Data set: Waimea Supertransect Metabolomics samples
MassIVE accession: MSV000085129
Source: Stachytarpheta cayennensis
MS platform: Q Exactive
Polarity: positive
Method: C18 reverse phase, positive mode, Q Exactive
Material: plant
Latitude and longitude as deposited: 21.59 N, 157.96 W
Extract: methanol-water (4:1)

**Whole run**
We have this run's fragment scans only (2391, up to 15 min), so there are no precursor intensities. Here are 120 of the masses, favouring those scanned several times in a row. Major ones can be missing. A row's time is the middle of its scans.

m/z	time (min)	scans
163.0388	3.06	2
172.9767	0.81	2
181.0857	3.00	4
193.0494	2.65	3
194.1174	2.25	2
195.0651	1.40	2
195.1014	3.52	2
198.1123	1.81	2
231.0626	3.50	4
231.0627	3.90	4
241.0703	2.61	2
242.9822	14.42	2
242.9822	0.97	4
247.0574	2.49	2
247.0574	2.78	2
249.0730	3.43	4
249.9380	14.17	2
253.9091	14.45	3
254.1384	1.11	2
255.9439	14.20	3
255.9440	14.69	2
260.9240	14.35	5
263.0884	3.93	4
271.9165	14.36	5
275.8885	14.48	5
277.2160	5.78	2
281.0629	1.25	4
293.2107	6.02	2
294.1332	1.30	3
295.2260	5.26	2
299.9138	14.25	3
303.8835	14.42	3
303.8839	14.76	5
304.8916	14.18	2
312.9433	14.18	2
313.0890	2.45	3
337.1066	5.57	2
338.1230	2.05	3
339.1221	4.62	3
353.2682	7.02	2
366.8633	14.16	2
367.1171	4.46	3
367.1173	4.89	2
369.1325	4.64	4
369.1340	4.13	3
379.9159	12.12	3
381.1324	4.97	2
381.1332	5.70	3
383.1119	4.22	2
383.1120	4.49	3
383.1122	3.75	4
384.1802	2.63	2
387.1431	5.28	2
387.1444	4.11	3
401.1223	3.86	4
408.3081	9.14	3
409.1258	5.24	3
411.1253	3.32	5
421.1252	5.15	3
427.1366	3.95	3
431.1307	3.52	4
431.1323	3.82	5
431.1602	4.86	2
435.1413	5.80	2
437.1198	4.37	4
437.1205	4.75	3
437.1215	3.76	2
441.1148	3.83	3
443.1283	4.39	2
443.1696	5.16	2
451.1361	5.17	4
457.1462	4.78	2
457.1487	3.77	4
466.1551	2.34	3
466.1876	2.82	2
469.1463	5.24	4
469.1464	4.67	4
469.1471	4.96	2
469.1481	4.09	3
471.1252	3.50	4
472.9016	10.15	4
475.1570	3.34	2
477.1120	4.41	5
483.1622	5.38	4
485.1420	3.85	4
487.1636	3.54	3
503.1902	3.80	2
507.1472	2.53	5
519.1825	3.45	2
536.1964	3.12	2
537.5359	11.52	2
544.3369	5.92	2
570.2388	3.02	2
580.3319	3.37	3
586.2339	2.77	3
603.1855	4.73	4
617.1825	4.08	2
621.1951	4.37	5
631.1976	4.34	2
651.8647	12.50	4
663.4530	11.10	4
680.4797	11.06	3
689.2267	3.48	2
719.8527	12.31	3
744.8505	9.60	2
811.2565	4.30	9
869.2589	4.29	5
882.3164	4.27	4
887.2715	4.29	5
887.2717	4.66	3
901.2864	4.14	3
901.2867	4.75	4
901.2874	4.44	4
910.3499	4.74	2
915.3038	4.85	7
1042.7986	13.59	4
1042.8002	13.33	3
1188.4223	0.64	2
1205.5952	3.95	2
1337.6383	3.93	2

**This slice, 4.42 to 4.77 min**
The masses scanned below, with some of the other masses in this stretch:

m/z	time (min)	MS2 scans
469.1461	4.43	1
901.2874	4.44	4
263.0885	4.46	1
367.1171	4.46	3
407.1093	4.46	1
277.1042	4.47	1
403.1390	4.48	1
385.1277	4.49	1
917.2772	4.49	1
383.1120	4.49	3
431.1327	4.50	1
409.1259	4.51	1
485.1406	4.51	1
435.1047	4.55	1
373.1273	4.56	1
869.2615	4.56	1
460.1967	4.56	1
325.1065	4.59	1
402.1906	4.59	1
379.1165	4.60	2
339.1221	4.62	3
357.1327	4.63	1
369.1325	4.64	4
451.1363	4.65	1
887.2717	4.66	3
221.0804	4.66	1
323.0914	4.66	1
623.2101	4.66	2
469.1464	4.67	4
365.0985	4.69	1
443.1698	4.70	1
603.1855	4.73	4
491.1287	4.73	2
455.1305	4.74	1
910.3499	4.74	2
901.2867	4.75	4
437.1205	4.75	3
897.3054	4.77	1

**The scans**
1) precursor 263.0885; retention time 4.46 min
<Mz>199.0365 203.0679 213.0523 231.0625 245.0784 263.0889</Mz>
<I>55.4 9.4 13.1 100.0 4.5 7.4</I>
Tentative composition C12H16NaO5+. Another ion of the same compound would help confirm this. Estimated probability 0.88.
Annotated peaks:
  m/z 263.0889 C12H16NaO5+ precursor
  m/z 245.0784 C12H14NaO4+ (H2O lost)
  m/z 231.0625 C11H12NaO4+ (CH4O lost)
  m/z 203.0679 C10H12NaO3+ (C2H4O2 lost)

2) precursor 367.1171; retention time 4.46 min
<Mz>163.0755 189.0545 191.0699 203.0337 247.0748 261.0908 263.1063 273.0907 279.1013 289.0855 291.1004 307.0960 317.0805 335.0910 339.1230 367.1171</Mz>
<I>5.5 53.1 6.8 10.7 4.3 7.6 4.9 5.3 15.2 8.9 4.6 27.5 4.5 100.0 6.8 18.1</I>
Composition C21H19O6+; not identified further. Estimated probability 0.99.
Annotated peaks:
  m/z 367.1171 C21H19O6+ precursor
  m/z 339.1230 C20H19O5+ (CO lost)
  m/z 335.0910 C20H15O5+ (CH4O lost)
  m/z 317.0805 C20H13O4+
  m/z 307.0960 C19H15O4+ (C2H4O2 lost)
  m/z 289.0855 C19H13O3+ (C2H6O3 lost)
  m/z 279.1013 C18H15O3+ (C3H4O3 lost)
  m/z 273.0907 C19H13O2+ (C2H6O4 lost)
  m/z 263.1063 C18H15O2+
  m/z 261.0908 C18H13O2+
  m/z 247.0748 C17H11O2+
  m/z 203.0337 C11H7O4+
  m/z 191.0699 C11H11O3+
  m/z 189.0545 C11H9O3+
  m/z 163.0755 C10H11O2+

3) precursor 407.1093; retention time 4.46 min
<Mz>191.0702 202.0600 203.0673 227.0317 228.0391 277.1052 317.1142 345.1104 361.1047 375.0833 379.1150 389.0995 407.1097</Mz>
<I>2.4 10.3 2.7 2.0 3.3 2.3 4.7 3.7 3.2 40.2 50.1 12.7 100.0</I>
Composition C21H20NaO7+; not identified further. Another ion of the same compound would help confirm this. Estimated probability 0.97.
Annotated peaks:
  m/z 407.1097 C21H20NaO7+ precursor
  m/z 389.0995 C21H18NaO6+ (H2O lost)
  m/z 379.1150 C20H20NaO6+ (CO lost)
  m/z 375.0833 C20H16NaO6+ (CH4O lost)
  m/z 361.1047 C20H18NaO5+ (CH2O2 lost)
  m/z 345.1104 C20H18NaO4+ (CH2O3 lost)
  m/z 317.1142 C19H18NaO3+ (C2H2O4 lost)
  m/z 227.0317 C11H8NaO4+
  m/z 203.0673 C10H12NaO3+
  m/z 202.0600 C10H11NaO3+•
  m/z 191.0702 C11H11O3+

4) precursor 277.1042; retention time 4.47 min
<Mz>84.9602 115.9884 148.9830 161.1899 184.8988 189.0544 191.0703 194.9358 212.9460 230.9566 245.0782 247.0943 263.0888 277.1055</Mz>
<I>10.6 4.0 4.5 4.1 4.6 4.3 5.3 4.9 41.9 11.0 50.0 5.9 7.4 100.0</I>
Ion C13H18NaO5+, likely [M+Na]+ of C13H18O5; structure open. Estimated probability 0.71.
Annotated peaks:
  m/z 277.1055 C13H18NaO5+ precursor
  m/z 263.0888 C12H16NaO5+ (CH2 lost)
  m/z 247.0943 C12H16NaO4+ (CH2O lost)
  m/z 245.0782 C12H14NaO4+ (CH4O lost)
  m/z 191.0703 C11H11O3+
  m/z 189.0544 C11H9O3+

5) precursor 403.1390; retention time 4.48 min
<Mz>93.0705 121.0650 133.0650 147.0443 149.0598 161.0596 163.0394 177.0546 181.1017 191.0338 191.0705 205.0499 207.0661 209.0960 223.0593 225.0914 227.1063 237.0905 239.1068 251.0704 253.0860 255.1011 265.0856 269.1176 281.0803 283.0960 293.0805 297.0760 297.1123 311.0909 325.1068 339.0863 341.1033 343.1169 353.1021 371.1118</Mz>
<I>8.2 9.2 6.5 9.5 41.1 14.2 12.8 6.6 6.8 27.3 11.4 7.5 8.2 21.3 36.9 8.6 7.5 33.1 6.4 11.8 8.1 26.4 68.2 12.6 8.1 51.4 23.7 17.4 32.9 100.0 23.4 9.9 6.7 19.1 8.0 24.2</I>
Composition C21H23O8+; not identified further. Estimated probability 0.94.
Annotated peaks:
  m/z 371.1118 C20H19O7+ (CH4O lost)
  m/z 353.1021 C20H17O6+
  m/z 341.1033 C19H17O6+ (C2H6O2 lost)
  m/z 339.0863 C19H15O6+
  m/z 325.1068 C19H17O5+ (C2H6O3 lost)
  m/z 311.0909 C18H15O5+ (C3H8O3 lost)
  m/z 297.1123 C18H17O4+
  m/z 297.0760 C17H13O5+
  m/z 293.0805 C18H13O4+
  m/z 283.0960 C17H15O4+
  m/z 281.0803 C17H13O4+
  m/z 269.1176 C17H17O3+
  m/z 265.0856 C17H13O3+
  m/z 255.1011 C16H15O3+
  m/z 253.0860 C16H13O3+
  m/z 251.0704 C16H11O3+
  m/z 239.1068 C16H15O2+
  m/z 237.0905 C16H13O2+
  m/z 227.1063 C15H15O2+
  m/z 225.0914 C15H13O2+
  m/z 209.0960 C15H13O+
  m/z 207.0661 C11H11O4+
  m/z 205.0499 C11H9O4+
  m/z 191.0705 C11H11O3+
  m/z 191.0338 C10H7O4+
  m/z 181.1017 C14H13+
  m/z 177.0546 C10H9O3+
  m/z 163.0394 C9H7O3+
  m/z 161.0596 C10H9O2+
  m/z 149.0598 C9H9O2+
  m/z 147.0443 C9H7O2+
  m/z 133.0650 C9H9O+
  m/z 121.0650 C8H9O+
  m/z 93.0705 C7H9+

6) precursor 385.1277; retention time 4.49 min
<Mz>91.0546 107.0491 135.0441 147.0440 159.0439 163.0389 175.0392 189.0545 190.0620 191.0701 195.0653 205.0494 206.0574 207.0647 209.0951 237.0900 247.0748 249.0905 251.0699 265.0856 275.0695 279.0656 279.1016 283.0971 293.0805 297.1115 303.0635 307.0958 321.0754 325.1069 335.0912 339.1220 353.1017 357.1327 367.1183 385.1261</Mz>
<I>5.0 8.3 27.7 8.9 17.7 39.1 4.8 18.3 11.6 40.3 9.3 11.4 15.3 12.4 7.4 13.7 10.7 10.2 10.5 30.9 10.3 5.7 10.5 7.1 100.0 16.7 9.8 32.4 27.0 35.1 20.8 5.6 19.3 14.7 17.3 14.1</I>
Composition C21H21O7+; not identified further. Estimated probability 0.99.
Annotated peaks:
  m/z 385.1261 C21H21O7+ precursor
  m/z 367.1183 C21H19O6+ (H2O lost)
  m/z 357.1327 C20H21O6+ (CO lost)
  m/z 353.1017 C20H17O6+ (CH4O lost)
  m/z 335.0912 C20H15O5+
  m/z 325.1069 C19H17O5+ (C2H4O2 lost)
  m/z 321.0754 C19H13O5+
  m/z 297.1115 C18H17O4+ (C3H4O3 lost)
  m/z 293.0805 C18H13O4+ (C3H8O3 lost)
  m/z 283.0971 C17H15O4+
  m/z 279.1016 C18H15O3+
  m/z 279.0656 C17H11O4+
  m/z 265.0856 C17H13O3+
  m/z 251.0699 C16H11O3+
  m/z 249.0905 C17H13O2+
  m/z 247.0748 C17H11O2+
  m/z 207.0647 C11H11O4+
  m/z 206.0574 C11H10O4+•
  m/z 205.0494 C11H9O4+
  m/z 195.0653 C10H11O4+
  m/z 191.0701 C11H11O3+
  m/z 190.0620 C11H10O3+•
  m/z 189.0545 C11H9O3+
  m/z 175.0392 C10H7O3+
  m/z 163.0389 C9H7O3+
  m/z 159.0439 C10H7O2+
  m/z 147.0440 C9H7O2+
  m/z 135.0441 C8H7O2+
  m/z 107.0491 C7H7O+
  m/z 91.0546 C7H7+

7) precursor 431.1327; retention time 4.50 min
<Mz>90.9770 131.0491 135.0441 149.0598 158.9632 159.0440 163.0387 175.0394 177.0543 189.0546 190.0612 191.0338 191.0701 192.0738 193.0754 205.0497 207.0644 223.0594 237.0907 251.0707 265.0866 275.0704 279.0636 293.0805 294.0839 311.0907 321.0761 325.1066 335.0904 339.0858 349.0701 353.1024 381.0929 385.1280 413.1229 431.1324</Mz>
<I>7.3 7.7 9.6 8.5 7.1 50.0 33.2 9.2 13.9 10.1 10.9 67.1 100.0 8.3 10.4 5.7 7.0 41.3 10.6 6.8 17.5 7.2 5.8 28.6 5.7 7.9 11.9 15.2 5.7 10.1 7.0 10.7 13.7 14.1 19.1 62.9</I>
Probably not a sample metabolite as such: calcium adduct ion, CaC16H27N2O9+. Estimated probability 0.72.

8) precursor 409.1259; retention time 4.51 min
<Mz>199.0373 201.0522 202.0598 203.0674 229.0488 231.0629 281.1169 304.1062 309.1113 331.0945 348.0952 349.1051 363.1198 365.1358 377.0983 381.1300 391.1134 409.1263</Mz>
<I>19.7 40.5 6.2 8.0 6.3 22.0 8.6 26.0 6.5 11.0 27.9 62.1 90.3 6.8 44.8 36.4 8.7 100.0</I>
Ion C21H22NaO7+, likely [M+Na]+ of C21H22O7; structure open. Estimated probability 0.78.
Annotated peaks:
  m/z 409.1263 C21H22NaO7+ precursor
  m/z 365.1358 C20H22NaO5+ (CO2 lost)
  m/z 363.1198 C20H20NaO5+ (CH2O2 lost)
  m/z 349.1051 C19H18NaO5+ (C2H4O2 lost)
  m/z 331.0945 C19H16NaO4+ (C2H6O3 lost)
  m/z 281.1169 C18H17O3+
  m/z 231.0629 C11H12NaO4+
  m/z 229.0488 C13H9O4+
  m/z 203.0674 C10H12NaO3+
  m/z 201.0522 C10H10NaO3+
  m/z 199.0373 C10H8NaO3+

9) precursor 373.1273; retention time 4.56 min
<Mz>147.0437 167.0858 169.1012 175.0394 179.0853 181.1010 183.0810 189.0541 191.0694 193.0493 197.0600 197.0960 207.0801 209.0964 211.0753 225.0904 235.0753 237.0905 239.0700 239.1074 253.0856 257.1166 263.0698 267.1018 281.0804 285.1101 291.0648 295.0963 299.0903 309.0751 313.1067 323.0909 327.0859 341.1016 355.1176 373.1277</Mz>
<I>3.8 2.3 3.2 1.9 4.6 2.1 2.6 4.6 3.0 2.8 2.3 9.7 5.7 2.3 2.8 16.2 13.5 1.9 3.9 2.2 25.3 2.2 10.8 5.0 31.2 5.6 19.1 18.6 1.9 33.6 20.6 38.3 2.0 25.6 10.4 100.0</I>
Ion C20H21O7+, likely [M+H]+ of C20H20O7; structure open. Estimated probability 0.81.
Chance of each structure for C20H20O7 [M+H]+:
  0.35 C=C1C(=O)C23CC1(O)CCC2C12C=CC(=O)C(C)(C(=O)O1)C2C3C(=O)OC
  0.65 not listed
Annotated peaks:
  m/z 373.1277 C20H21O7+ precursor
  m/z 355.1176 C20H19O6+ (H2O lost)
  m/z 341.1016 C19H17O6+ (CH4O lost)
  m/z 327.0859 C18H15O6+ (C2H6O lost)
  m/z 323.0909 C19H15O5+
  m/z 313.1067 C18H17O5+ (C2H4O2 lost)
  m/z 309.0751 C18H13O5+
  m/z 295.0963 C18H15O4+ (C2H6O3 lost)
  m/z 291.0648 C18H11O4+
  m/z 281.0804 C17H13O4+ (C3H8O3 lost)
  m/z 267.1018 C17H15O3+
  m/z 263.0698 C17H11O3+
  m/z 257.1166 C16H17O3+
  m/z 253.0856 C16H13O3+
  m/z 239.1074 C16H15O2+
  m/z 239.0700 C15H11O3+
  m/z 237.0905 C16H13O2+
  m/z 235.0753 C16H11O2+
  m/z 225.0904 C15H13O2+
  m/z 211.0753 C14H11O2+
  m/z 209.0964 C15H13O+
  m/z 207.0801 C15H11O+
  m/z 197.0960 C14H13O+
  m/z 197.0600 C13H9O2+
  m/z 193.0493 C10H9O4+
  m/z 189.0541 C11H9O3+
  m/z 183.0810 C13H11O+
  m/z 181.1010 C14H13+
  m/z 179.0853 C14H11+
  m/z 175.0394 C10H7O3+
  m/z 169.1012 C13H13+
  m/z 167.0858 C13H11+
  m/z 147.0437 C9H7O2+

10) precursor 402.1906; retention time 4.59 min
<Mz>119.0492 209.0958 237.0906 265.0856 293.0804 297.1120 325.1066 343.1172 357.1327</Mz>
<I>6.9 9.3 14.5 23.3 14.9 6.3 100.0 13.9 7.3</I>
Tentative composition C22H28NO6+. Another ion of the same compound would help confirm this. Estimated probability 0.60.
Annotated peaks:
  m/z 357.1327 C20H21O6+ (C2H7N lost)
  m/z 343.1172 C19H19O6+ (C3H9N lost)
  m/z 325.1066 C19H17O5+
  m/z 297.1120 C18H17O4+
  m/z 237.0906 C16H13O2+
  m/z 209.0958 C15H13O+
  m/z 119.0492 C8H7O+

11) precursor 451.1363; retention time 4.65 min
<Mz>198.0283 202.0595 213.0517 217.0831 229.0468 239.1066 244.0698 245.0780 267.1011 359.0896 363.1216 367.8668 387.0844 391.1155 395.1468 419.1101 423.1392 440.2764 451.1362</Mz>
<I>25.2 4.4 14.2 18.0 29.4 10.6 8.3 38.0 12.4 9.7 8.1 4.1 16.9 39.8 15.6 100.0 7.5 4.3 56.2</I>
Ion C23H24NaO8+, likely [M+Na]+ of C23H24O8; structure open. Estimated probability 0.88.
Annotated peaks:
  m/z 451.1362 C23H24NaO8+ precursor
  m/z 419.1101 C22H20NaO7+ (CH4O lost)
  m/z 395.1468 C21H24NaO6+ (C2O2 lost)
  m/z 391.1155 C21H20NaO6+ (C2H4O2 lost)
  m/z 363.1216 C20H20NaO5+ (C3H4O3 lost)
  m/z 359.0896 C20H16NaO5+ (C3H8O3 lost)
  m/z 267.1011 C17H15O3+
  m/z 245.0780 C12H14NaO4+
  m/z 239.1066 C16H15O2+
  m/z 229.0468 C11H10NaO4+
  m/z 217.0831 C11H14NaO3+
  m/z 213.0517 C11H10NaO3+
  m/z 198.0283 C10H7NaO3+•

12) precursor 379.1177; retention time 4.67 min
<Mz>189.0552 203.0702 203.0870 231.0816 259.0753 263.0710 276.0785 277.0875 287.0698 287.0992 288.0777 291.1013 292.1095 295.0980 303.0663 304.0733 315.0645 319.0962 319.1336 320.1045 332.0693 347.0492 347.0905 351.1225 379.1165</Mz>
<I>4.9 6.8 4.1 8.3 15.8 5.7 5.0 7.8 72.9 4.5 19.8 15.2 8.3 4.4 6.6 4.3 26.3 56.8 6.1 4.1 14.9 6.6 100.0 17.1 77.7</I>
Composition C22H19O6+; not identified further. Estimated probability 0.99.
Annotated peaks:
  m/z 379.1165 C22H19O6+ precursor
  m/z 351.1225 C21H19O5+ (CO lost)
  m/z 332.0693 C20H12O5+•
  m/z 319.0962 C20H15O4+ (C2H4O2 lost)
  m/z 303.0663 C19H11O4+ (C3H8O2 lost)
  m/z 291.1013 C19H15O3+ (C3H4O3 lost)
  m/z 288.0777 C19H12O3+•
  m/z 287.0698 C19H11O3+ (C3H8O3 lost)
  m/z 263.0710 C17H11O3+
  m/z 259.0753 C18H11O2+
  m/z 231.0816 C17H11O+
  m/z 203.0702 C12H11O3+
  m/z 189.0552 C11H9O3+

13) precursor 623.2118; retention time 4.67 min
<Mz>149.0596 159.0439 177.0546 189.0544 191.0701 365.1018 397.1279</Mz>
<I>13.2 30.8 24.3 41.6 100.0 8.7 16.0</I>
Tentative composition C33H35O12+. Another ion of the same compound would help confirm this. Estimated probability 0.63.
Annotated peaks:
  m/z 397.1279 C22H21O7+
  m/z 365.1018 C21H17O6+
  m/z 191.0701 C11H11O3+
  m/z 189.0544 C11H9O3+
  m/z 177.0546 C10H9O3+
  m/z 159.0439 C10H7O2+
  m/z 149.0596 C9H9O2+

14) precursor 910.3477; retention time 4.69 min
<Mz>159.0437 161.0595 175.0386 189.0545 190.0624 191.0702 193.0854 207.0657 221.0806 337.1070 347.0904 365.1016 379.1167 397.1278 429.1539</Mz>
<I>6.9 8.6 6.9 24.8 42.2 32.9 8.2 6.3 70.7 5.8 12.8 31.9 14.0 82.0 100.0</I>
Tentative composition C46H56NO18+. Another ion of the same compound would help confirm this. Estimated probability 0.89.
Annotated peaks:
  m/z 429.1539 C23H25O8+
  m/z 397.1278 C22H21O7+
  m/z 365.1016 C21H17O6+
  m/z 337.1070 C20H17O5+
  m/z 221.0806 C12H13O4+
  m/z 207.0657 C11H11O4+
  m/z 193.0854 C11H13O3+
  m/z 191.0702 C11H11O3+
  m/z 190.0624 C11H10O3+•
  m/z 189.0545 C11H9O3+
  m/z 175.0386 C10H7O3+
  m/z 161.0595 C10H9O2+
  m/z 159.0437 C10H7O2+

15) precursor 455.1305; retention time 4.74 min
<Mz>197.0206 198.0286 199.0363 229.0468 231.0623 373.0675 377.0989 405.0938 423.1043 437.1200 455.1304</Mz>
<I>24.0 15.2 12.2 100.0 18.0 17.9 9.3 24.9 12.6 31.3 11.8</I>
Tentative composition C22H24NaO9+. Estimated probability 0.66.
Annotated peaks:
  m/z 455.1304 C22H24NaO9+ precursor
  m/z 437.1200 C22H22NaO8+ (H2O lost)
  m/z 423.1043 C21H20NaO8+ (CH4O lost)
  m/z 377.0989 C20H18NaO6+ (C2H6O3 lost)
  m/z 231.0623 C11H12NaO4+
  m/z 229.0468 C11H10NaO4+
  m/z 199.0363 C10H8NaO3+
  m/z 198.0286 C10H7NaO3+•
  m/z 197.0206 C10H6NaO3+

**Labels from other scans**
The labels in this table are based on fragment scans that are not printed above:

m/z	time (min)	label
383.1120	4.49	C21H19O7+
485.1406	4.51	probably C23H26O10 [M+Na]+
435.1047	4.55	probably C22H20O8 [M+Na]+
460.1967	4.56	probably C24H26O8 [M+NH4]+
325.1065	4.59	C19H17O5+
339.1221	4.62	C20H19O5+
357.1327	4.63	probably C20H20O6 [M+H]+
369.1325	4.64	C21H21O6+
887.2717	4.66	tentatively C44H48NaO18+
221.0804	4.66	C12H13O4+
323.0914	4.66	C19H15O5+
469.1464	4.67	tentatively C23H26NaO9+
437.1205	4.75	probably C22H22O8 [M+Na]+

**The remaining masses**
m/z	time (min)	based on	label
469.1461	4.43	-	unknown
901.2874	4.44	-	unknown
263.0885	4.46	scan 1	tentatively C12H16NaO5+
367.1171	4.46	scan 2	C21H19O6+
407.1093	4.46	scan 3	probably C21H20NaO7+
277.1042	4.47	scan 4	probably C13H18O5 [M+Na]+
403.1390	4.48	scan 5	C21H23O8+
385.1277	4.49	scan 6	C21H21O7+
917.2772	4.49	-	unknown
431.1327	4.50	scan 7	probably a calcium adduct ion
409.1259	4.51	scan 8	probably C21H22O7 [M+Na]+
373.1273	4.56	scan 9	probably C20H20O7 [M+H]+
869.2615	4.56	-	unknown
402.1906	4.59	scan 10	tentatively C22H28NO6+
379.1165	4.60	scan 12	C22H19O6+
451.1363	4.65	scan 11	probably C23H24O8 [M+Na]+
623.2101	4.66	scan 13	tentatively C33H35O12+
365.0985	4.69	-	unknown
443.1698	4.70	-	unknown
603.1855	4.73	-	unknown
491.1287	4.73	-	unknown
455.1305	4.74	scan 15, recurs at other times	tentatively C22H24NaO9+ (perhaps background, or a peak's tail)
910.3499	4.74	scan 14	tentatively C46H56NO18+
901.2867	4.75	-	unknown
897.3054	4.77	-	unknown